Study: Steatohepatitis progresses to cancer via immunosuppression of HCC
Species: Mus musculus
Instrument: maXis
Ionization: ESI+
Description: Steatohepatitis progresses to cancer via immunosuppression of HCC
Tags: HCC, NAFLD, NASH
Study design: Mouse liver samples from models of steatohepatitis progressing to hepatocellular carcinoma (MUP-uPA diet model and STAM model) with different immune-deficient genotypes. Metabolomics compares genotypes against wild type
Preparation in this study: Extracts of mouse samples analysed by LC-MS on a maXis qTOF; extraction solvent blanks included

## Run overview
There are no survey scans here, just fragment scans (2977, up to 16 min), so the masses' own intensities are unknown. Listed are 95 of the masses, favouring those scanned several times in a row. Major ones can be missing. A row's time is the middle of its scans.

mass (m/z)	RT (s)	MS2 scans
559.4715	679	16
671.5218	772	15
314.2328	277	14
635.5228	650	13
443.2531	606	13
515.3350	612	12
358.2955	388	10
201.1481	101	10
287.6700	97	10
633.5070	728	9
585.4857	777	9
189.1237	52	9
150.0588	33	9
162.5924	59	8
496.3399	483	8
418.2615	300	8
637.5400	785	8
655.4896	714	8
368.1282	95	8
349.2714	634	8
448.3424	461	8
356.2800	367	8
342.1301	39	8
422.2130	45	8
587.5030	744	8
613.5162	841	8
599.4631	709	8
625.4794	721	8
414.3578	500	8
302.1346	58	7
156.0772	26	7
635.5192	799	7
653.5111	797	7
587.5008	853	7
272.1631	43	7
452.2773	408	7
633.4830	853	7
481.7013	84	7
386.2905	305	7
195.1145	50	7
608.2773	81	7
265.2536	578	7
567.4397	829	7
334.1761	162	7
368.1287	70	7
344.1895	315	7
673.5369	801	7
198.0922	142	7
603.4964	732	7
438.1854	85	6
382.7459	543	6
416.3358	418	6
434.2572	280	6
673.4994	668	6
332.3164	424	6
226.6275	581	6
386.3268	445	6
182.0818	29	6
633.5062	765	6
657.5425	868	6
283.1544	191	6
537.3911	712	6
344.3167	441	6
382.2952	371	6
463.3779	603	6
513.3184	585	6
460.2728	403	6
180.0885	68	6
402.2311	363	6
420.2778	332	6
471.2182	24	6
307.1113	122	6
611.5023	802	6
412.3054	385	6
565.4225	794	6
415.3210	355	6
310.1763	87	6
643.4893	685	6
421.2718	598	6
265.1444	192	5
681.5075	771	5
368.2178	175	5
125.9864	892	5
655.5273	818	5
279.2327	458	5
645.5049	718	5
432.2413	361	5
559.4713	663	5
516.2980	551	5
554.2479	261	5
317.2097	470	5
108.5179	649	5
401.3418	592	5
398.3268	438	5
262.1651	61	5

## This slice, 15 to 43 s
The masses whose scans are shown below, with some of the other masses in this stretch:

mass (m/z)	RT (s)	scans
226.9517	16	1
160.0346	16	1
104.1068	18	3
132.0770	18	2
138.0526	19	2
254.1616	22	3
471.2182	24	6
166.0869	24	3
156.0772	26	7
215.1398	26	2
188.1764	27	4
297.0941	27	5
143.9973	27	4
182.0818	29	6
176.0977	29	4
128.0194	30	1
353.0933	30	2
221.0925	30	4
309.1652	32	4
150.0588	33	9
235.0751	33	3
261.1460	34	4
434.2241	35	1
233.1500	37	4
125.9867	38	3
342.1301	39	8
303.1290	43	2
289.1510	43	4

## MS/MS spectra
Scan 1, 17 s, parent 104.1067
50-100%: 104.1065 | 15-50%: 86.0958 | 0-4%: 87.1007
Composition C5H14NO+; not identified further. Confidence 1.00.
Assigned peaks:
  104.1065 C5H14NO+ (precursor)
  86.0958 C5H12N+ loss of H2O

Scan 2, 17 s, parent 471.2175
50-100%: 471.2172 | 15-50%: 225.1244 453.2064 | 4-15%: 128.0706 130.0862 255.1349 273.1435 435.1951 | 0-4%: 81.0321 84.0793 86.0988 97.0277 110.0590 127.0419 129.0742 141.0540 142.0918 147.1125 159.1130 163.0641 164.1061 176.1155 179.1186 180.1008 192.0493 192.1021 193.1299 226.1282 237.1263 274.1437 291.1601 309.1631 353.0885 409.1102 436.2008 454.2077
Composition C18H35N2O12+; not identified further. Confidence 0.99.
Assigned peaks:
  471.2172 C18H35N2O12+ (precursor)
  453.2064 C18H33N2O11+ loss of H2O
  435.1951 C18H31N2O10+ loss of 2 H2O
  291.1601 C17H23O4+
  274.1437 C16H20NO3+
  273.1435 C12H21N2O5+
  255.1349 C12H19N2O4+
  237.1263 C17H17O+
  225.1244 C11H17N2O3+
  192.1021 C11H14NO2+
  179.1186 C10H15N2O+
  164.1061 C10H14NO+
  159.1130 C7H15N2O2+
  147.1125 C6H15N2O2+
  141.0540 C7H9O3+
  130.0862 C6H12NO2+
  128.0706 C6H10NO2+
  110.0590 C6H8NO+

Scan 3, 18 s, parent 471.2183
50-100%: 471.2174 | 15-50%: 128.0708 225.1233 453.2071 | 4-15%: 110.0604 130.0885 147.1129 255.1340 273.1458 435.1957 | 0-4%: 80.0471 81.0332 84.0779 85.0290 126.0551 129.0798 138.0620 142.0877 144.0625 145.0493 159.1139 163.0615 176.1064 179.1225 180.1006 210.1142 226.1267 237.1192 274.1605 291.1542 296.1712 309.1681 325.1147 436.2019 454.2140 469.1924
Composition C18H35N2O12+; not identified further. Confidence 0.98.
Assigned peaks:
  471.2174 C18H35N2O12+ (precursor)
  453.2071 C18H33N2O11+ loss of H2O
  435.1957 C18H31N2O10+ loss of 2 H2O
  273.1458 C12H21N2O5+
  255.1340 C12H19N2O4+
  225.1233 C11H17N2O3+
  210.1142 C11H16NO3+
  176.1064 C11H14NO+
  159.1139 C7H15N2O2+
  147.1129 C6H15N2O2+
  145.0493 C6H9O4+
  128.0708 C6H10NO2+
  126.0551 C6H8NO2+
  110.0604 C6H8NO+
  85.0290 C4H5O2+
  81.0332 C5H5O+

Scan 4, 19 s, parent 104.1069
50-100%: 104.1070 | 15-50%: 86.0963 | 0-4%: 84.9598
Composition C5H14NO+; not identified further. Confidence 1.00.
Assigned peaks:
  104.1070 C5H14NO+ (precursor)
  86.0963 C5H12N+ loss of H2O

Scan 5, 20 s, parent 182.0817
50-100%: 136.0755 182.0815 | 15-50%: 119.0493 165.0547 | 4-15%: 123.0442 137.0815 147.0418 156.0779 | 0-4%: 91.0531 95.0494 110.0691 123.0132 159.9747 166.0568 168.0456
Putatively Tyrosine (C9H11NO3, [M+H]+): NC(Cc1ccc(O)cc1)C(=O)O.
Assigned peaks:
  182.0815 C9H12NO3+ (precursor)
  165.0547 C9H9O3+ loss of NH3
  136.0755 C8H10NO+ loss of CH2O2
  123.0442 C7H7O2+ loss of C2H5NO
  119.0493 C8H7O+ loss of CH5NO2
  95.0494 C6H7O+ loss of C3H5NO2

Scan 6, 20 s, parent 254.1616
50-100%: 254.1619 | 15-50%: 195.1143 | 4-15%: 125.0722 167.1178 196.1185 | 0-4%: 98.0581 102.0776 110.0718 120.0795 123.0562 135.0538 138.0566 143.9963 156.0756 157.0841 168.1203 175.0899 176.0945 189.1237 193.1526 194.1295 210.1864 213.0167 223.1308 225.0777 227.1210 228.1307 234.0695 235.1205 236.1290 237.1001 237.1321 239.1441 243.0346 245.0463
Likely formula C11H19N5O2 ([M+H]+, ion C11H20N5O2+). Confidence 0.94. Class: Carboxylic acids and derivatives.
Chance of each structure for C11H19N5O2 [M+H]+:
  Verpacamide A, NC(N)=NCCCC1NC(=O)C2CCCN2C1=O 0.45
  not listed 0.55
Assigned peaks:
  254.1619 C11H20N5O2+ (precursor)
  195.1143 C10H15N2O2+ loss of CH5N3
  194.1295 C10H16N3O+ loss of CH4N2O
  167.1178 C9H15N2O+ loss of C2H5N3O
  110.0718 C5H8N3+

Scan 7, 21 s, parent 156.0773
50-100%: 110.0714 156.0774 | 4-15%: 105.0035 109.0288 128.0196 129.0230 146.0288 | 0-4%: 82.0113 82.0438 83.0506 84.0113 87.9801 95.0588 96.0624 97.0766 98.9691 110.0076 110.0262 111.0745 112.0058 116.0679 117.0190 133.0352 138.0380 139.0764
Likely formula C6H9N3O2 ([M+H]+, ion C6H10N3O2+). Confidence 0.94.
Chance of each structure for C6H9N3O2 [M+H]+:
  histidine, NC(Cc1c[nH]cn1)C(=O)O 0.34
  2-amino-1,3-diazabicyclo[3.2.0]hept-2-ene-7-carboxylic acid, NC1=NCC2CC(C(=O)O)N12 0.06
  Cc1ncc(N)n1CC(=O)O (in silico) 0.03
  not listed 0.57
Assigned peaks:
  156.0774 C6H10N3O2+ (precursor)
  110.0714 C5H8N3+ loss of CH2O2

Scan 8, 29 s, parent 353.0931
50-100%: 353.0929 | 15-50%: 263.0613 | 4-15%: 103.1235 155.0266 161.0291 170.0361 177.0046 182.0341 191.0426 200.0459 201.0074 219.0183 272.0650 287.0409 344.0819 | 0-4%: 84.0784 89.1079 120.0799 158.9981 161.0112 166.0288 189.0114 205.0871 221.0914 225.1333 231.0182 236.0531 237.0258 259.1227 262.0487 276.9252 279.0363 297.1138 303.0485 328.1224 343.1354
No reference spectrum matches. No formula scored well. Small ions: 103.1235 C5H15N2+, 89.1079 C4H13N2+.

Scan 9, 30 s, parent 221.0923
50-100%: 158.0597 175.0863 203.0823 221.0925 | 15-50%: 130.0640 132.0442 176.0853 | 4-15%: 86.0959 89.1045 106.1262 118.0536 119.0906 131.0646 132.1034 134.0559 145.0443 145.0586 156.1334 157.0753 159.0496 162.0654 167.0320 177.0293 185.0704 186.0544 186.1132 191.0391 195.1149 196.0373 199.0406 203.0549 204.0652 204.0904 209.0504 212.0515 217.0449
Likely formula C11H12N2O3 ([M+H]+, ion C11H13N2O3+). Confidence 0.91.
Chance of each structure for C11H12N2O3 [M+H]+:
  Oxindolylalanine, NC(CC1C(=O)Nc2ccccc21)C(=O)O 0.38
  2-amino-3-(3-hydroxyindol-3-yl)propanoic acid, NC(CC1(O)C=Nc2ccccc21)C(=O)O 0.06
  O=CC1CC2(O)c3ccccc3NC2(O)N1 0.04
  not listed 0.52
Assigned peaks:
  221.0925 C11H13N2O3+ (precursor)
  204.0652 C11H10NO3+ loss of NH3
  203.0823 C11H11N2O2+ loss of H2O
  186.0544 C11H8NO2+ loss of H2O + NH3
  185.0704 C11H9N2O+ loss of 2 H2O
  177.0293 C8H5N2O3+ loss of C3H8
  175.0863 C10H11N2O+ loss of CH2O2
  158.0597 C10H8NO+ loss of CH5NO2
  157.0753 C10H9N2+ loss of CH2O2 + H2O
  132.0442 C8H6NO+ loss of C3H7NO2

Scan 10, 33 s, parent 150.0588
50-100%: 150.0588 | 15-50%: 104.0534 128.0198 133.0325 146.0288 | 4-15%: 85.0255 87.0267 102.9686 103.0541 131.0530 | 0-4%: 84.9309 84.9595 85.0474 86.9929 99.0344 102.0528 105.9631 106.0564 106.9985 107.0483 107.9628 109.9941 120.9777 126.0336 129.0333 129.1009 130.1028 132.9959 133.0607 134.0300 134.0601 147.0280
Tentatively Methionine, CSCCC(N)C(=O)O (C5H11NO2S, [M+H]+). A better scan would help confirm this. Confidence 0.66.
Chance of each structure for C5H11NO2S [M+H]+:
  Methionine, CSCCC(N)C(=O)O 0.66
  not listed 0.34
Assigned peaks:
  150.0588 C5H12NO2S+ (precursor)
  133.0325 C5H9O2S+ loss of NH3
  104.0534 C4H10NS+ loss of CH2O2
  87.0267 C4H7S+ loss of CH5NO2

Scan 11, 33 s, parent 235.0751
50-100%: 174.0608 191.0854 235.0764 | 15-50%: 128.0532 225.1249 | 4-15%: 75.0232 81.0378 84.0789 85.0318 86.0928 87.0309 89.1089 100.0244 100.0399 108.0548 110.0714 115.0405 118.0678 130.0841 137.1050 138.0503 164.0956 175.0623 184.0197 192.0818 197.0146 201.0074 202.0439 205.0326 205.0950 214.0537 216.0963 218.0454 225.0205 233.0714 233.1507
Tentative composition C8H15N2O4S+. This spectrum alone may not be enough to confirm it.

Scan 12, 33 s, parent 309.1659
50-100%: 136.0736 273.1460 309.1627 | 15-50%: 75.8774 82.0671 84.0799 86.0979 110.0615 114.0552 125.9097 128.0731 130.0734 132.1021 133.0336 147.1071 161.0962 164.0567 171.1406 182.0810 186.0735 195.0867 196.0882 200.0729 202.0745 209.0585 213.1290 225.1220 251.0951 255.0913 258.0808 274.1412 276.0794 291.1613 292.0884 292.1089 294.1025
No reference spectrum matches. No formula scored well. Precursor loses 2 H2O to 273.1460. Small ions: 114.0552 C5H8NO2+, 84.0799 C5H10N+.

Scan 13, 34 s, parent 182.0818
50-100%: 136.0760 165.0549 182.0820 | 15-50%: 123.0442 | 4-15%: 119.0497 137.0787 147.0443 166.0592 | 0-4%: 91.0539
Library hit: Tyrosine; C9H11NO3; [M+H]+; NC(Cc1ccc(O)cc1)C(=O)O. A positional isomer or stereoisomer could give the same spectrum. Belongs to Carboxylic acids and derivatives.
Assigned peaks:
  182.0820 C9H12NO3+ (precursor)
  165.0549 C9H9O3+ loss of NH3
  147.0443 C9H7O2+ loss of H2O + NH3
  136.0760 C8H10NO+ loss of CH2O2
  123.0442 C7H7O2+ loss of C2H5NO
  119.0497 C8H7O+ loss of CH5NO2

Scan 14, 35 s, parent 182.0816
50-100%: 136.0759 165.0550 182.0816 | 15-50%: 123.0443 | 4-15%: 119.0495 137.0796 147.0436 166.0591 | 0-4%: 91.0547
Level 2: Tyrosine | C9H11NO3 | [M+H]+ | NC(Cc1ccc(O)cc1)C(=O)O. (Carboxylic acids and derivatives).
Assigned peaks:
  182.0816 C9H12NO3+ (precursor)
  165.0550 C9H9O3+ loss of NH3
  147.0436 C9H7O2+ loss of H2O + NH3
  136.0759 C8H10NO+ loss of CH2O2
  123.0443 C7H7O2+ loss of C2H5NO
  119.0495 C8H7O+ loss of CH5NO2

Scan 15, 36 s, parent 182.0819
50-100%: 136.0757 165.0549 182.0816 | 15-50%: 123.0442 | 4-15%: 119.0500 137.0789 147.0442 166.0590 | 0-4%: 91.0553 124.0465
C9H11NO3, seen as [M+H]+. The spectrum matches Tyrosine, NC(Cc1ccc(O)cc1)C(=O)O (MSI level 2).
Assigned peaks:
  182.0816 C9H12NO3+ (precursor)
  165.0549 C9H9O3+ loss of NH3
  147.0442 C9H7O2+ loss of H2O + NH3
  136.0757 C8H10NO+ loss of CH2O2
  123.0442 C7H7O2+ loss of C2H5NO
  119.0500 C8H7O+ loss of CH5NO2

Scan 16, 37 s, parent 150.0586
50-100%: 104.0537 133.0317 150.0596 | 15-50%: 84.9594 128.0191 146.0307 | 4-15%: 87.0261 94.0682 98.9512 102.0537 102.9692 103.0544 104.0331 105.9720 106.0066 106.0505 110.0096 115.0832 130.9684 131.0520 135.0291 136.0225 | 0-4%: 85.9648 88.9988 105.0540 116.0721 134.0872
Composition C5H12NO2S+; not identified further. A better scan would help confirm this.

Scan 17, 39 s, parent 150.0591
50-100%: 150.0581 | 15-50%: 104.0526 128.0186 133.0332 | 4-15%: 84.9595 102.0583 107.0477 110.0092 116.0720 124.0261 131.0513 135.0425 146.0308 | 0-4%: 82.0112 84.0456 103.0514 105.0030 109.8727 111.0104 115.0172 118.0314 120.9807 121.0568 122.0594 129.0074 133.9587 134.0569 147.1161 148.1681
Composition C5H12NO2S+; not identified further. A better scan would help confirm this.

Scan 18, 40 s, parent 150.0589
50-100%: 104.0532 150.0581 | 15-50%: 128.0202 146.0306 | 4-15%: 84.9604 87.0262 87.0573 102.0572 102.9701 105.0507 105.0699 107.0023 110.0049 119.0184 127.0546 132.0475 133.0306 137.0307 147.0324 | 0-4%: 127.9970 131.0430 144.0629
Tentative composition C5H12NO2S+. A better scan would help confirm this.

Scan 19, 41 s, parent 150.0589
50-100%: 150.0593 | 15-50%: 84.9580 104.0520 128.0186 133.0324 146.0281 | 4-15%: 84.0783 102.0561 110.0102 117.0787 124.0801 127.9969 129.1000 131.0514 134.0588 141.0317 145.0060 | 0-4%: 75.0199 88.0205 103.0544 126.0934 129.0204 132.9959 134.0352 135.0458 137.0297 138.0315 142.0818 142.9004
Likely Methionine, CSCCC(N)C(=O)O (C5H11NO2S, [M+H]+).

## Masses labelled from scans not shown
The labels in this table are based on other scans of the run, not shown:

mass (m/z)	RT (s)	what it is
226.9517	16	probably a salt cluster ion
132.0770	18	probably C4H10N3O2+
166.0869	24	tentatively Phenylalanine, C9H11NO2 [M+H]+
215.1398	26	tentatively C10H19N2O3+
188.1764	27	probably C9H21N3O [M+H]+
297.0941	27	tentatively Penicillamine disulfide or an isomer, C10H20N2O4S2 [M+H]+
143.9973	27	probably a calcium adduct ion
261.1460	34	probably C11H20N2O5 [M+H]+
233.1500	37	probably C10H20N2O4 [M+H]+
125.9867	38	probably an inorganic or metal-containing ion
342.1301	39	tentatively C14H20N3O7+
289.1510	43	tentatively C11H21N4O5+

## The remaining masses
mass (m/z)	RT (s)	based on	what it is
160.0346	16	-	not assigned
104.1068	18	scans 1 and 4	C5H14NO+
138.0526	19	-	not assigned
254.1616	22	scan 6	probably C11H19N5O2 [M+H]+
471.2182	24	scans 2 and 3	C18H35N2O12+
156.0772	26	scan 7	probably C6H9N3O2 [M+H]+
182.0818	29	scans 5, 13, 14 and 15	putatively Tyrosine, C9H11NO3 [M+H]+
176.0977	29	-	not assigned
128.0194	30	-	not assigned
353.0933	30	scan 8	not assigned
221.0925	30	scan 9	probably C11H12N2O3 [M+H]+
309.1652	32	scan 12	not assigned
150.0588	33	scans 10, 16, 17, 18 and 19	likely Methionine, C5H11NO2S [M+H]+
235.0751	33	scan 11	tentatively C8H15N2O4S+
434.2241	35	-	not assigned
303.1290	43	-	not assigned